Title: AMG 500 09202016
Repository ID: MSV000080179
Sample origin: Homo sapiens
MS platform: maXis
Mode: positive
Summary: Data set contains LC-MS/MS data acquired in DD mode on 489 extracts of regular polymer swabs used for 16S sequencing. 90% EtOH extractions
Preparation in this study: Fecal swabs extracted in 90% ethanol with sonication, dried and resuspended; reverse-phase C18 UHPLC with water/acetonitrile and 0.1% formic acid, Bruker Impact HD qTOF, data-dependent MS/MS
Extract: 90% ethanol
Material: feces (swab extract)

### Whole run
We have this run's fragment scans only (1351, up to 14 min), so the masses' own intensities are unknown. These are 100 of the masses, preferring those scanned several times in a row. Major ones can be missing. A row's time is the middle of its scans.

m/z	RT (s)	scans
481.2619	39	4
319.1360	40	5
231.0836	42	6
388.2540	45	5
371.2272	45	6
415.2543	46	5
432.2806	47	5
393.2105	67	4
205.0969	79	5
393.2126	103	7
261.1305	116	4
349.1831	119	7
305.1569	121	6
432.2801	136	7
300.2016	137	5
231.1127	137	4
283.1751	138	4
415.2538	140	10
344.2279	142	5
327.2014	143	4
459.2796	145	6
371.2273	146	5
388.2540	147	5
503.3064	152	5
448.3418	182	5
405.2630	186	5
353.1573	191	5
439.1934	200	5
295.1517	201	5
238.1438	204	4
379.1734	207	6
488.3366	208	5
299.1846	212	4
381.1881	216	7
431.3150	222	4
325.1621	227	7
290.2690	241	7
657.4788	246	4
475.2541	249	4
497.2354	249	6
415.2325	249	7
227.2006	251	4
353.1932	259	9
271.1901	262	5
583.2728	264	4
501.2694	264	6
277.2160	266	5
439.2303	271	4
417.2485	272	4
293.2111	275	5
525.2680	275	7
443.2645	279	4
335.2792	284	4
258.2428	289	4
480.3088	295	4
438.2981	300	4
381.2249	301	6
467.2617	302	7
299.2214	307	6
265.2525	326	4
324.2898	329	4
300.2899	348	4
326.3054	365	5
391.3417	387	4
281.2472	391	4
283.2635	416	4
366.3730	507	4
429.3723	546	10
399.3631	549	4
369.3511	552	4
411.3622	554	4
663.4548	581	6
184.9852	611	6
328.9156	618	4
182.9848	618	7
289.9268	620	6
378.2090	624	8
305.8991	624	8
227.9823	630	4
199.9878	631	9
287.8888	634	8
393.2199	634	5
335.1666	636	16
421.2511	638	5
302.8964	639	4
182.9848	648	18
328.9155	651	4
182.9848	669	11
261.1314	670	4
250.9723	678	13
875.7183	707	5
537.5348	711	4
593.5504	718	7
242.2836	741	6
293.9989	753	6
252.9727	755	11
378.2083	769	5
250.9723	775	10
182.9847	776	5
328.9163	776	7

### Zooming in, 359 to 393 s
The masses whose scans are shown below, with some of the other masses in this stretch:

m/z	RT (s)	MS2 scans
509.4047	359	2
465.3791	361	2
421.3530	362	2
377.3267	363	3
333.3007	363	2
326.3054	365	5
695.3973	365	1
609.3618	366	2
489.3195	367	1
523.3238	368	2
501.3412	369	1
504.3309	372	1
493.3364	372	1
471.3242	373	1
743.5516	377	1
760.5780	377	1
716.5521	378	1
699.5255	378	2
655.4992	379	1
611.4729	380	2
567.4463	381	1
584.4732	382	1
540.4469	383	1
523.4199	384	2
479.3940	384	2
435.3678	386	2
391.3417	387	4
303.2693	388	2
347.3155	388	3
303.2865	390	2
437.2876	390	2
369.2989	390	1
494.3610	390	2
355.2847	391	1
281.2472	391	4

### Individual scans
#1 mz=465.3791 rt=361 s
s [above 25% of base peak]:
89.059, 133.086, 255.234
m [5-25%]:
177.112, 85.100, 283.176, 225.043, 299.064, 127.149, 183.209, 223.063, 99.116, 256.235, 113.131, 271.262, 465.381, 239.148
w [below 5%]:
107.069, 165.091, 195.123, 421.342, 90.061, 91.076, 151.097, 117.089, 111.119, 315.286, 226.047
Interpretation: Likely formula C25H52O7 ([M+H]+, ion C25H53O7+). Estimated probability 0.97. Likely class: Organooxygen compounds.
Annotated peaks: 85.100 C6H13+ | 99.116 C7H15+ | 165.091 C10H13O2+ | 183.209 C13H27+ | 239.148 C10H23O6+ | 271.262 C17H35O2+ (C8H18O5 lost) | 465.381 C25H53O7+ precursor
Ranked candidates for C25H52O7 [M+H]+: CCCCCCCCCCCCCOCCOCCOCCOCCOCCOCCO 0.26 | CC(C)CCCCCCCCCCOCCOCCOCCOCCOCCOCCO 0.04 | none of these 0.70

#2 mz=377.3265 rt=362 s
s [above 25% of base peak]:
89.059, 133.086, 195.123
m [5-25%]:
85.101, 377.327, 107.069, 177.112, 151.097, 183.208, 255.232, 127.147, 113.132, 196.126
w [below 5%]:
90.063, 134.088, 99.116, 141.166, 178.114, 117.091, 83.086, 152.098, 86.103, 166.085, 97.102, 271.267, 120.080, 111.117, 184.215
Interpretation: Likely formula C21H44O5 ([M+H]+, ion C21H45O5+). Estimated probability 0.99.
Annotated peaks: 85.101 C6H13+ | 107.069 C4H11O3+ | 113.132 C8H17+ | 127.147 C9H19+ | 151.097 C6H15O4+ | 377.327 C21H45O5+ precursor
Ranked candidates for C21H44O5 [M+H]+: 2-[2-[2-(2-tridecoxyethoxy)ethoxy]ethoxy]ethanol, CCCCCCCCCCCCCOCCOCCOCCOCCO 0.43 | 2-[2-[2-[2-(11-methyldodecoxy)ethoxy]ethoxy]ethoxy]ethanol, CC(C)CCCCCCCCCCOCCOCCOCCOCCO 0.05 | none of these 0.52

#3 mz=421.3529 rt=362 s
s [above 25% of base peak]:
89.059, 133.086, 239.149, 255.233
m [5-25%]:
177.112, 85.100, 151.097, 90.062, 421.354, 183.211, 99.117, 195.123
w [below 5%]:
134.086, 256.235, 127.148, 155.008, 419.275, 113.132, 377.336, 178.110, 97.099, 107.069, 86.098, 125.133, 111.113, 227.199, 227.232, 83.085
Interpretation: Likely formula C23H48O6 ([M+H]+, ion C23H49O6+). Estimated probability 0.94. Likely class: Organooxygen compounds.
Annotated peaks: 85.100 C6H13+ | 99.117 C7H15+ | 151.097 C6H15O4+ | 183.211 C13H27+ | 195.123 C8H19O5+ | 421.354 C23H49O6+ precursor

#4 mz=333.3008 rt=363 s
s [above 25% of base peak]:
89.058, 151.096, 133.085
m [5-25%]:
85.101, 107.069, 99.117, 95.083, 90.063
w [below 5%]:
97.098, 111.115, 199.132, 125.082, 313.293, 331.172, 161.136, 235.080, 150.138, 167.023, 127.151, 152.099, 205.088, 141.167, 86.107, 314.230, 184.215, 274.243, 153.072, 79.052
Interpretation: Tentative composition C19H41O4+. This scan alone may not settle the call. Estimated probability 0.75.
Annotated peaks: 85.101 C6H13+ | 99.117 C7H15+ | 107.069 C4H11O3+ | 151.096 C6H15O4+ (C13H26 lost)
Ranked candidates for C19H40O4 [M+H]+: 2-[2-(2-tridecoxyethoxy)ethoxy]ethanol, CCCCCCCCCCCCCOCCOCCOCCO 0.24 | 2-[2-[2-(11-methyldodecoxy)ethoxy]ethoxy]ethanol, CC(C)CCCCCCCCCCOCCOCCOCCO 0.05 | 2-[2-(2-tridecan-5-yloxyethoxy)ethoxy]ethanol, CCCCCCCCC(CCCC)OCCOCCOCCO 0.04 | 2-[2-(2-tridecan-6-yloxyethoxy)ethoxy]ethanol, CCCCCCCC(CCCCC)OCCOCCOCCO 0.03 | 2-[2-[2-(2-pentyloctoxy)ethoxy]ethoxy]ethanol, CCCCCCC(CCCCC)COCCOCCOCCO 0.03 | none of these 0.61

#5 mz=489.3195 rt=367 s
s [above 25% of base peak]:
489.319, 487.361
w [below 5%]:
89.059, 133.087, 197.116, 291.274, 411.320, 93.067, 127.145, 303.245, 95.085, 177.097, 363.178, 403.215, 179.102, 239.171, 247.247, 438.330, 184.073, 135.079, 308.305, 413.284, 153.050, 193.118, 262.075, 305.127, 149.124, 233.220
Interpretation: Fragments with one fitting formula: 95.085 C7H11+, 89.059 C4H9O2+. No formula scored well. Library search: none.

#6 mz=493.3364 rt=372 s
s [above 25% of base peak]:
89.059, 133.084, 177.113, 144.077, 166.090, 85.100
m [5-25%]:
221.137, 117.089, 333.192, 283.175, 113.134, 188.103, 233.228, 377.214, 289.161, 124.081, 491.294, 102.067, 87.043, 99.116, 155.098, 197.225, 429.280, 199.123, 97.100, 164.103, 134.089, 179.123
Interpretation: Fragments with one fitting formula: 97.100 C7H13+, 89.059 C4H9O2+, 85.100 C6H13+. No formula scored well. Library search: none.

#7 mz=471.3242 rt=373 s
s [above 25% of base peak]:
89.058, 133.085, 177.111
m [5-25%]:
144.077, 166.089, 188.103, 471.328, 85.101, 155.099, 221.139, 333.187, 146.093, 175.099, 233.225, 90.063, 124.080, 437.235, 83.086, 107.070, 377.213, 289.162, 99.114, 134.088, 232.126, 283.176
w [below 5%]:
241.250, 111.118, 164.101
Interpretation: Fragments with one fitting formula: 133.085 C6H13O3+, 107.070 C4H11O3+, 85.101 C6H13+, 83.086 C6H11+. No formula scored well. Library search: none.

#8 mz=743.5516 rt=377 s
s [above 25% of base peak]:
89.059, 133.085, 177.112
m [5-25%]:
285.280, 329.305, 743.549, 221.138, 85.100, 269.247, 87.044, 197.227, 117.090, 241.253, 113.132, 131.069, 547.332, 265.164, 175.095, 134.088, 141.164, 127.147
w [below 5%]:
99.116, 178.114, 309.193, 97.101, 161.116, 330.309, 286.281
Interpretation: Tentatively CCCCCCCCCCCCCCOCCOCCOCCOCCOCCOCCOCCOCCOCCOCCOCCOCCO or a related isomer (C38H78O13, [M+H]+). Estimated probability 0.51.
Annotated peaks: 85.100 C6H13+ | 87.044 C4H7O2+ | 89.059 C4H9O2+ | 97.101 C7H13+ | 99.116 C7H15+ | 113.132 C8H17+ | 117.090 C6H13O2+ | 127.147 C9H19+ | 131.069 C6H11O3+ | 133.085 C6H13O3+ | 141.164 C10H21+ | 161.116 C8H17O3+ | 177.112 C8H17O4+ | 221.138 C10H21O5+ | 265.164 C12H25O6+ | 269.247 C17H33O2+ | 329.305 C20H41O3+ | 547.332 C24H51O13+ (C14H28 lost) | 743.549 C38H79O13+ precursor
Ranked candidates for C38H78O13 [M+H]+: CCCCCCCCCCCCCCOCCOCCOCCOCCOCCOCCOCCOCCOCCOCCOCCOCCO 0.38 | none of these 0.62

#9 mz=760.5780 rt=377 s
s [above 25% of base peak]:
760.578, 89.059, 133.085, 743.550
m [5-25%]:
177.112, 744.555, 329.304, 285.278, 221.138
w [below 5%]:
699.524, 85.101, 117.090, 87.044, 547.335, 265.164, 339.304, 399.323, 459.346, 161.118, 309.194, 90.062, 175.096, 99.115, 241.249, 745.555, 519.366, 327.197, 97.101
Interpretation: Comes out with scan 8, and the two masses fit one molecule, C38H78O13, as [M+H]+ there and [M+NH4]+ here. Tentatively CCCCCCCCCCCCCCOCCOCCOCCOCCOCCOCCOCCOCCOCCOCCOCCOCCO or a related isomer (C38H78O13, [M+NH4]+). Estimated probability 0.51. Likely class: Organooxygen compounds.
Annotated peaks: 85.101 C6H13+ | 87.044 C4H7O2+ | 89.059 C4H9O2+ | 97.101 C7H13+ | 117.090 C6H13O2+ | 133.085 C6H13O3+ | 175.096 C8H15O4+ | 177.112 C8H17O4+ | 221.138 C10H21O5+ | 265.164 C12H25O6+ | 285.278 C18H37O2+ | 329.304 C20H41O3+ | 339.304 C25H39+ | 399.323 C27H43O2+ | 699.524 C36H75O12+ (C2H7NO lost) | 743.550 C38H79O13+ (NH3 lost) | 760.578 C38H82NO13+ precursor
Ranked candidates for C38H78O13 [M+NH4]+: CCCCCCCCCCCCCCOCCOCCOCCOCCOCCOCCOCCOCCOCCOCCOCCOCCO 0.34 | none of these 0.66

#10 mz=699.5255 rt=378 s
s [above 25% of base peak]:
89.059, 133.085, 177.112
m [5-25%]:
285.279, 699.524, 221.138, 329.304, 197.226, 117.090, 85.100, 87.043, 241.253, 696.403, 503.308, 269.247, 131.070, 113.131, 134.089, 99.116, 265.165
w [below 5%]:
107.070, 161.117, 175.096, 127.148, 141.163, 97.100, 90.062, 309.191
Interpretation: Likely formula C36H74O12 ([M+H]+, ion C36H75O12+). Estimated probability 0.95. Likely class: Organooxygen compounds.
Annotated peaks: 85.100 C6H13+ | 87.043 C4H7O2+ | 89.059 C4H9O2+ | 99.116 C7H15+ | 107.070 C4H11O3+ | 117.090 C6H13O2+ | 127.148 C9H19+ | 131.070 C6H11O3+ | 133.085 C6H13O3+ | 141.163 C10H21+ | 161.117 C8H17O3+ | 175.096 C8H15O4+ | 177.112 C8H17O4+ | 197.226 C14H29+ | 221.138 C10H21O5+ | 241.253 C16H33O+ | 269.247 C17H33O2+ | 285.279 C18H37O2+ | 329.304 C20H41O3+ | 699.524 C36H75O12+ precursor
Ranked candidates for C36H74O12 [M+H]+: CCCCCCCCCCCCCCOCCOCCOCCOCCOCCOCCOCCOCCOCCOCCOCCO 0.47 | none of these 0.53

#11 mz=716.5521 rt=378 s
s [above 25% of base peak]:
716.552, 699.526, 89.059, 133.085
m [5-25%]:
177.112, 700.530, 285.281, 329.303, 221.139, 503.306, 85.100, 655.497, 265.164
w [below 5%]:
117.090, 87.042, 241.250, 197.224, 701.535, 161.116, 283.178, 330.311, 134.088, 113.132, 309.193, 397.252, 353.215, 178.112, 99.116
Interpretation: Elutes with scan 10, and the two masses fit one molecule, C36H74O12, as [M+H]+ there and [M+NH4]+ here. So this ion is probably C36H78NO12+.
Annotated peaks: 85.100 C6H13+ | 89.059 C4H9O2+ | 99.116 C7H15+ | 113.132 C8H17+ | 117.090 C6H13O2+ | 133.085 C6H13O3+ | 161.116 C8H17O3+ | 177.112 C8H17O4+ | 265.164 C12H25O6+ | 329.303 C20H41O3+ | 353.215 C16H33O8+ | 503.306 C22H47O12+ | 655.497 C34H71O11+ (C2H7NO lost) | 716.552 C36H78NO12+ precursor

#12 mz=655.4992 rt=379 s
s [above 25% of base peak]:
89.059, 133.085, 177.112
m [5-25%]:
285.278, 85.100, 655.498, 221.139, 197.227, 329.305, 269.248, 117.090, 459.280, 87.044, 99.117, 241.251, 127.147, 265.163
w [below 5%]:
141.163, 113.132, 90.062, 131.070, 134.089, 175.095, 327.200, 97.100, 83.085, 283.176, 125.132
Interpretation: Likely formula C34H70O11 ([M+H]+, ion C34H71O11+). Estimated probability 0.96. Likely class: Organooxygen compounds.
Annotated peaks: 85.100 C6H13+ | 87.044 C4H7O2+ | 89.059 C4H9O2+ | 99.117 C7H15+ | 113.132 C8H17+ | 117.090 C6H13O2+ | 127.147 C9H19+ | 133.085 C6H13O3+ | 141.163 C10H21+ | 177.112 C8H17O4+ | 241.251 C16H33O+ | 265.163 C12H25O6+ | 285.278 C18H37O2+ | 459.280 C20H43O11+ (C14H28 lost) | 655.498 C34H71O11+ precursor
Ranked candidates for C34H70O11 [M+H]+: CCCCCCCCCCCCCCOCCOCCOCCOCCOCCOCCOCCOCCOCCOCCO 0.47 | none of these 0.53

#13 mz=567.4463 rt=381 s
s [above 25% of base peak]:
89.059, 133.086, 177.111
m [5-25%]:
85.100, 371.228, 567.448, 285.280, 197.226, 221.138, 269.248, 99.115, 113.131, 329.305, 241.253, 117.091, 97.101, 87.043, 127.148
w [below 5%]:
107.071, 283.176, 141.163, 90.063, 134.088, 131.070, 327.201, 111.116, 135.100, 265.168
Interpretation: Likely formula C30H62O9 ([M+H]+, ion C30H63O9+). Estimated probability 0.96. Likely class: Organooxygen compounds.
Annotated peaks: 85.100 C6H13+ | 87.043 C4H7O2+ | 89.059 C4H9O2+ | 97.101 C7H13+ | 107.071 C4H11O3+ | 113.131 C8H17+ | 117.091 C6H13O2+ | 127.148 C9H19+ | 133.086 C6H13O3+ | 177.111 C8H17O4+ | 197.226 C14H29+ | 221.138 C10H21O5+ | 567.448 C30H63O9+ precursor
Ranked candidates for C30H62O9 [M+H]+: CCCCCCCCCCCCCCOCCOCCOCCOCCOCCOCCOCCOCCO 0.49 | none of these 0.51

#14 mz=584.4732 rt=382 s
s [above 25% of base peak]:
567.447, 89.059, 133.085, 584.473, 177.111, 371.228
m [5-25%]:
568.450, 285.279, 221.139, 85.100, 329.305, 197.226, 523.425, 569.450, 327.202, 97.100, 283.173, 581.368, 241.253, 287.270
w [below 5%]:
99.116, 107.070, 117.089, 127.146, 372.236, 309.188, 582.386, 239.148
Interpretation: Elutes with scan 13, and the two masses fit one molecule, C30H62O9, as [M+H]+ there and [M+NH4]+ here. So this ion is probably C30H66NO9+.
Annotated peaks: 85.100 C6H13+ | 89.059 C4H9O2+ | 97.100 C7H13+ | 99.116 C7H15+ | 107.070 C4H11O3+ | 133.085 C6H13O3+ | 177.111 C8H17O4+ | 197.226 C14H29+ | 285.279 C18H37O2+ | 371.228 C16H35O9+ | 584.473 C30H66NO9+ precursor

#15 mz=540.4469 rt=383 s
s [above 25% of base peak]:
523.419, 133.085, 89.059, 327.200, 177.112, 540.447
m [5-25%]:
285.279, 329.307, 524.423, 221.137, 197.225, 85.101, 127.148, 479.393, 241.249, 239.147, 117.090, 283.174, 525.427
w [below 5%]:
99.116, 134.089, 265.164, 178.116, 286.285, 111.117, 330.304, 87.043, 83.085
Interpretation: Tentatively CCCCCCCCCCCCCCOCCOCCOCCOCCOCCOCCOCCO or a related isomer (C28H58O8, [M+NH4]+). Estimated probability 0.51. Likely class: Organooxygen compounds.
Annotated peaks: 85.101 C6H13+ | 99.116 C7H15+ | 117.090 C6H13O2+ | 127.148 C9H19+ | 197.225 C14H29+ | 239.147 C10H23O6+ | 283.174 C12H27O7+ | 285.279 C18H37O2+ | 327.200 C14H31O8+ | 479.393 C26H55O7+ (C2H7NO lost) | 523.419 C28H59O8+ (NH3 lost) | 540.447 C28H62NO8+ precursor

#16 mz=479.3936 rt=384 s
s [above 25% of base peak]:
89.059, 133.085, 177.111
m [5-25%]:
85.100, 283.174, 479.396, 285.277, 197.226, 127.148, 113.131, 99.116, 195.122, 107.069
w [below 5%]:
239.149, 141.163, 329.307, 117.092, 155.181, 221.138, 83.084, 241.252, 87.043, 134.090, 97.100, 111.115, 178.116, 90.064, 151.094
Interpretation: Likely formula C26H54O7 ([M+H]+, ion C26H55O7+). Estimated probability 0.99. Likely class: Organooxygen compounds.
Annotated peaks: 85.100 C6H13+ | 99.116 C7H15+ | 107.069 C4H11O3+ | 127.148 C9H19+ | 141.163 C10H21+ | 195.122 C8H19O5+ | 197.226 C14H29+ | 239.149 C10H23O6+ | 283.174 C12H27O7+ (C14H28 lost) | 285.277 C18H37O2+ (C8H18O5 lost) | 479.396 C26H55O7+ precursor
Ranked candidates for C26H54O7 [M+H]+: 3,6,9,12,15,18-Hexaoxadotriacontan-1-ol, CCCCCCCCCCCCCCOCCOCCOCCOCCOCCOCCO 0.47 | none of these 0.53

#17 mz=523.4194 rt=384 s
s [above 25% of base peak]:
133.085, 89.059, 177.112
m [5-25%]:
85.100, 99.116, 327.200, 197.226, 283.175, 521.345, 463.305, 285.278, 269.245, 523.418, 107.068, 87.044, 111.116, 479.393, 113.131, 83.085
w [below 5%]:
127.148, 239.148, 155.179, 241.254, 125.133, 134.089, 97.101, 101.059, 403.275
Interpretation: Appears at about the same time as scan 15, and the two masses fit one molecule, C28H58O8, as [M+NH4]+ there and [M+H]+ here. So this ion is probably C28H59O8+.
Annotated peaks: 83.085 C6H11+ | 85.100 C6H13+ | 87.044 C4H7O2+ | 99.116 C7H15+ | 111.116 C8H15+ | 113.131 C8H17+ | 125.133 C9H17+ | 127.148 C9H19+ | 155.179 C11H23+ | 197.226 C14H29+ | 239.148 C10H23O6+ | 283.175 C12H27O7+ | 285.278 C18H37O2+ | 327.200 C14H31O8+ (C14H28 lost) | 479.393 C26H55O7+ (C2H4O lost) | 523.418 C28H59O8+ precursor
Ranked candidates for C28H58O8 [M+H]+: CCCCCCCCCCCCCCOCCOCCOCCOCCOCCOCCOCCO 0.45 | none of these 0.55

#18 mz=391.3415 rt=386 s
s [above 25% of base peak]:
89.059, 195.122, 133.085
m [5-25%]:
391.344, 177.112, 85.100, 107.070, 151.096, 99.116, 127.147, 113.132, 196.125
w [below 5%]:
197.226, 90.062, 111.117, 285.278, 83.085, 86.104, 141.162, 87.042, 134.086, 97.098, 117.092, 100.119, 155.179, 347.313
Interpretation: Likely formula C22H46O5 ([M+H]+, ion C22H47O5+). Estimated probability 0.99. Likely class: Organooxygen compounds.
Annotated peaks: 99.116 C7H15+ | 107.070 C4H11O3+ | 113.132 C8H17+ | 127.147 C9H19+ | 151.096 C6H15O4+ | 195.122 C8H19O5+ (C14H28 lost) | 197.226 C14H29+ (C8H18O5 lost) | 391.344 C22H47O5+ precursor
Ranked candidates for C22H46O5 [M+H]+: 2-[2-[2-(2-tetradecoxyethoxy)ethoxy]ethoxy]ethanol, CCCCCCCCCCCCCCOCCOCCOCCOCCO 0.48 | none of these 0.52

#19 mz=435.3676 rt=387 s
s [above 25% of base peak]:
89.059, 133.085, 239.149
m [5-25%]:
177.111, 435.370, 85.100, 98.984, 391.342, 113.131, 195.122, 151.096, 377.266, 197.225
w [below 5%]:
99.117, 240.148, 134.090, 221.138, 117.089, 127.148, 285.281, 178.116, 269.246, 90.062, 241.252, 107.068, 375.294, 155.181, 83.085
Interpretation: Likely formula C24H50O6 ([M+H]+, ion C24H51O6+). Estimated probability 0.98. Likely class: Organooxygen compounds.
Annotated peaks: 85.100 C6H13+ | 99.117 C7H15+ | 113.131 C8H17+ | 151.096 C6H15O4+ | 195.122 C8H19O5+ | 197.225 C14H29+ | 435.370 C24H51O6+ precursor
Ranked candidates for C24H50O6 [M+H]+: CCCCCCCCCCCCCCOCCOCCOCCOCCOCCO 0.47 | none of these 0.53

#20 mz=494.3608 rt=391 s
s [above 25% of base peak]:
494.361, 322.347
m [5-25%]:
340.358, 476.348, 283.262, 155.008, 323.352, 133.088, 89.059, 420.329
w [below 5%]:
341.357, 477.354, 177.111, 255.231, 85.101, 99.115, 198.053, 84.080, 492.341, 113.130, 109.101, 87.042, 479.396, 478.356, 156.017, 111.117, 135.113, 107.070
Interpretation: Ion formula C25H53NO6P+; adduct and structure open.

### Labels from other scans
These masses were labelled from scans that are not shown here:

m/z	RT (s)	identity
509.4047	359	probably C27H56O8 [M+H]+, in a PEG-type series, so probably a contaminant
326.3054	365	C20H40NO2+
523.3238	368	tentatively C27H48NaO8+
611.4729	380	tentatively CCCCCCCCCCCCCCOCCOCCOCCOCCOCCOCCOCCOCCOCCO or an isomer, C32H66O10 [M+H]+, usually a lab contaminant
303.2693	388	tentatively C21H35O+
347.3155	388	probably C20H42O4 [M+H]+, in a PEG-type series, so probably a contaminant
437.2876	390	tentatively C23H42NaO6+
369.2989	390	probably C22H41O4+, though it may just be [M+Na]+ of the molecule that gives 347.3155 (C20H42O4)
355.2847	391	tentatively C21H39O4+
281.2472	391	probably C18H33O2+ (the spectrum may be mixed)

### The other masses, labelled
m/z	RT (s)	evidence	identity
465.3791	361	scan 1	probably C25H52O7 [M+H]+, in a PEG-type series, so probably a contaminant
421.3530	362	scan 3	probably C23H48O6 [M+H]+, in a PEG-type series, so probably a contaminant
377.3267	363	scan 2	probably C21H44O5 [M+H]+, in a PEG-type series, so probably a contaminant
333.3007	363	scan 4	tentatively C19H41O4+, in a PEG-type series, so probably a contaminant
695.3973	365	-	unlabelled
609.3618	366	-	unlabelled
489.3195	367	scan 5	unlabelled
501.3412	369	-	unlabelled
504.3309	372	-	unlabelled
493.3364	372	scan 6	unlabelled
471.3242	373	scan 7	unlabelled
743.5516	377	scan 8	tentatively CCCCCCCCCCCCCCOCCOCCOCCOCCOCCOCCOCCOCCOCCOCCOCCOCCO or an isomer, C38H78O13 [M+H]+, usually a lab contaminant
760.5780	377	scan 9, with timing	probably [M+NH4]+ of the molecule that gives 743.5516 (C38H78O13), usually a lab contaminant
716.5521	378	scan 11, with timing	probably [M+NH4]+ of the molecule that gives 699.5255 (C36H74O12), in a PEG-type series, so probably a contaminant
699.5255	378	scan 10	probably C36H74O12 [M+H]+, in a PEG-type series, so probably a contaminant
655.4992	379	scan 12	probably C34H70O11 [M+H]+, in a PEG-type series, so probably a contaminant
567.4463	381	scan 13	probably C30H62O9 [M+H]+, in a PEG-type series, so probably a contaminant
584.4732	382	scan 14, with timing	probably [M+NH4]+ of the molecule that gives 567.4463 (C30H62O9), in a PEG-type series, so probably a contaminant
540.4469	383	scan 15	tentatively CCCCCCCCCCCCCCOCCOCCOCCOCCOCCOCCOCCO or an isomer, C28H58O8 [M+NH4]+, usually a lab contaminant
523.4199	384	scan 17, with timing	probably [M+H]+ of the molecule that gives 540.4469 (tentatively CCCCCCCCCCCCCCOCCOCCOCCOCCOCCOCCOCCO or an isomer), usually a lab contaminant
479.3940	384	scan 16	probably C26H54O7 [M+H]+, in a PEG-type series, so probably a contaminant
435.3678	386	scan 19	probably C24H50O6 [M+H]+, in a PEG-type series, so probably a contaminant
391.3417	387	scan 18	probably C22H46O5 [M+H]+, in a PEG-type series, so probably a contaminant
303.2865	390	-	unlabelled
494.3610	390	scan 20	probably C25H53NO6P+

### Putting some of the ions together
- At 377 s, 2 masses probably come from one molecule, tentatively CCCCCCCCCCCCCCOCCOCCOCCOCCOCCOCCOCCOCCOCCOCCOCCOCCO or an isomer (C38H78O13), usually a lab contaminant: 743.5516 [M+H]+ and 760.5780 [M+NH4]+.
- At 378 s, 2 masses probably come from one molecule, C36H74O12, in a PEG-type series, so probably a contaminant: 699.5255 [M+H]+ and 716.5521 [M+NH4]+.
- At 381 s, 2 masses probably come from one molecule, C30H62O9, in a PEG-type series, so probably a contaminant: 567.4463 [M+H]+ and 584.4732 [M+NH4]+.
- At 383 s, 2 masses probably come from one molecule, tentatively CCCCCCCCCCCCCCOCCOCCOCCOCCOCCOCCOCCO or an isomer (C28H58O8), usually a lab contaminant: 540.4469 [M+NH4]+ and 523.4199 [M+H]+.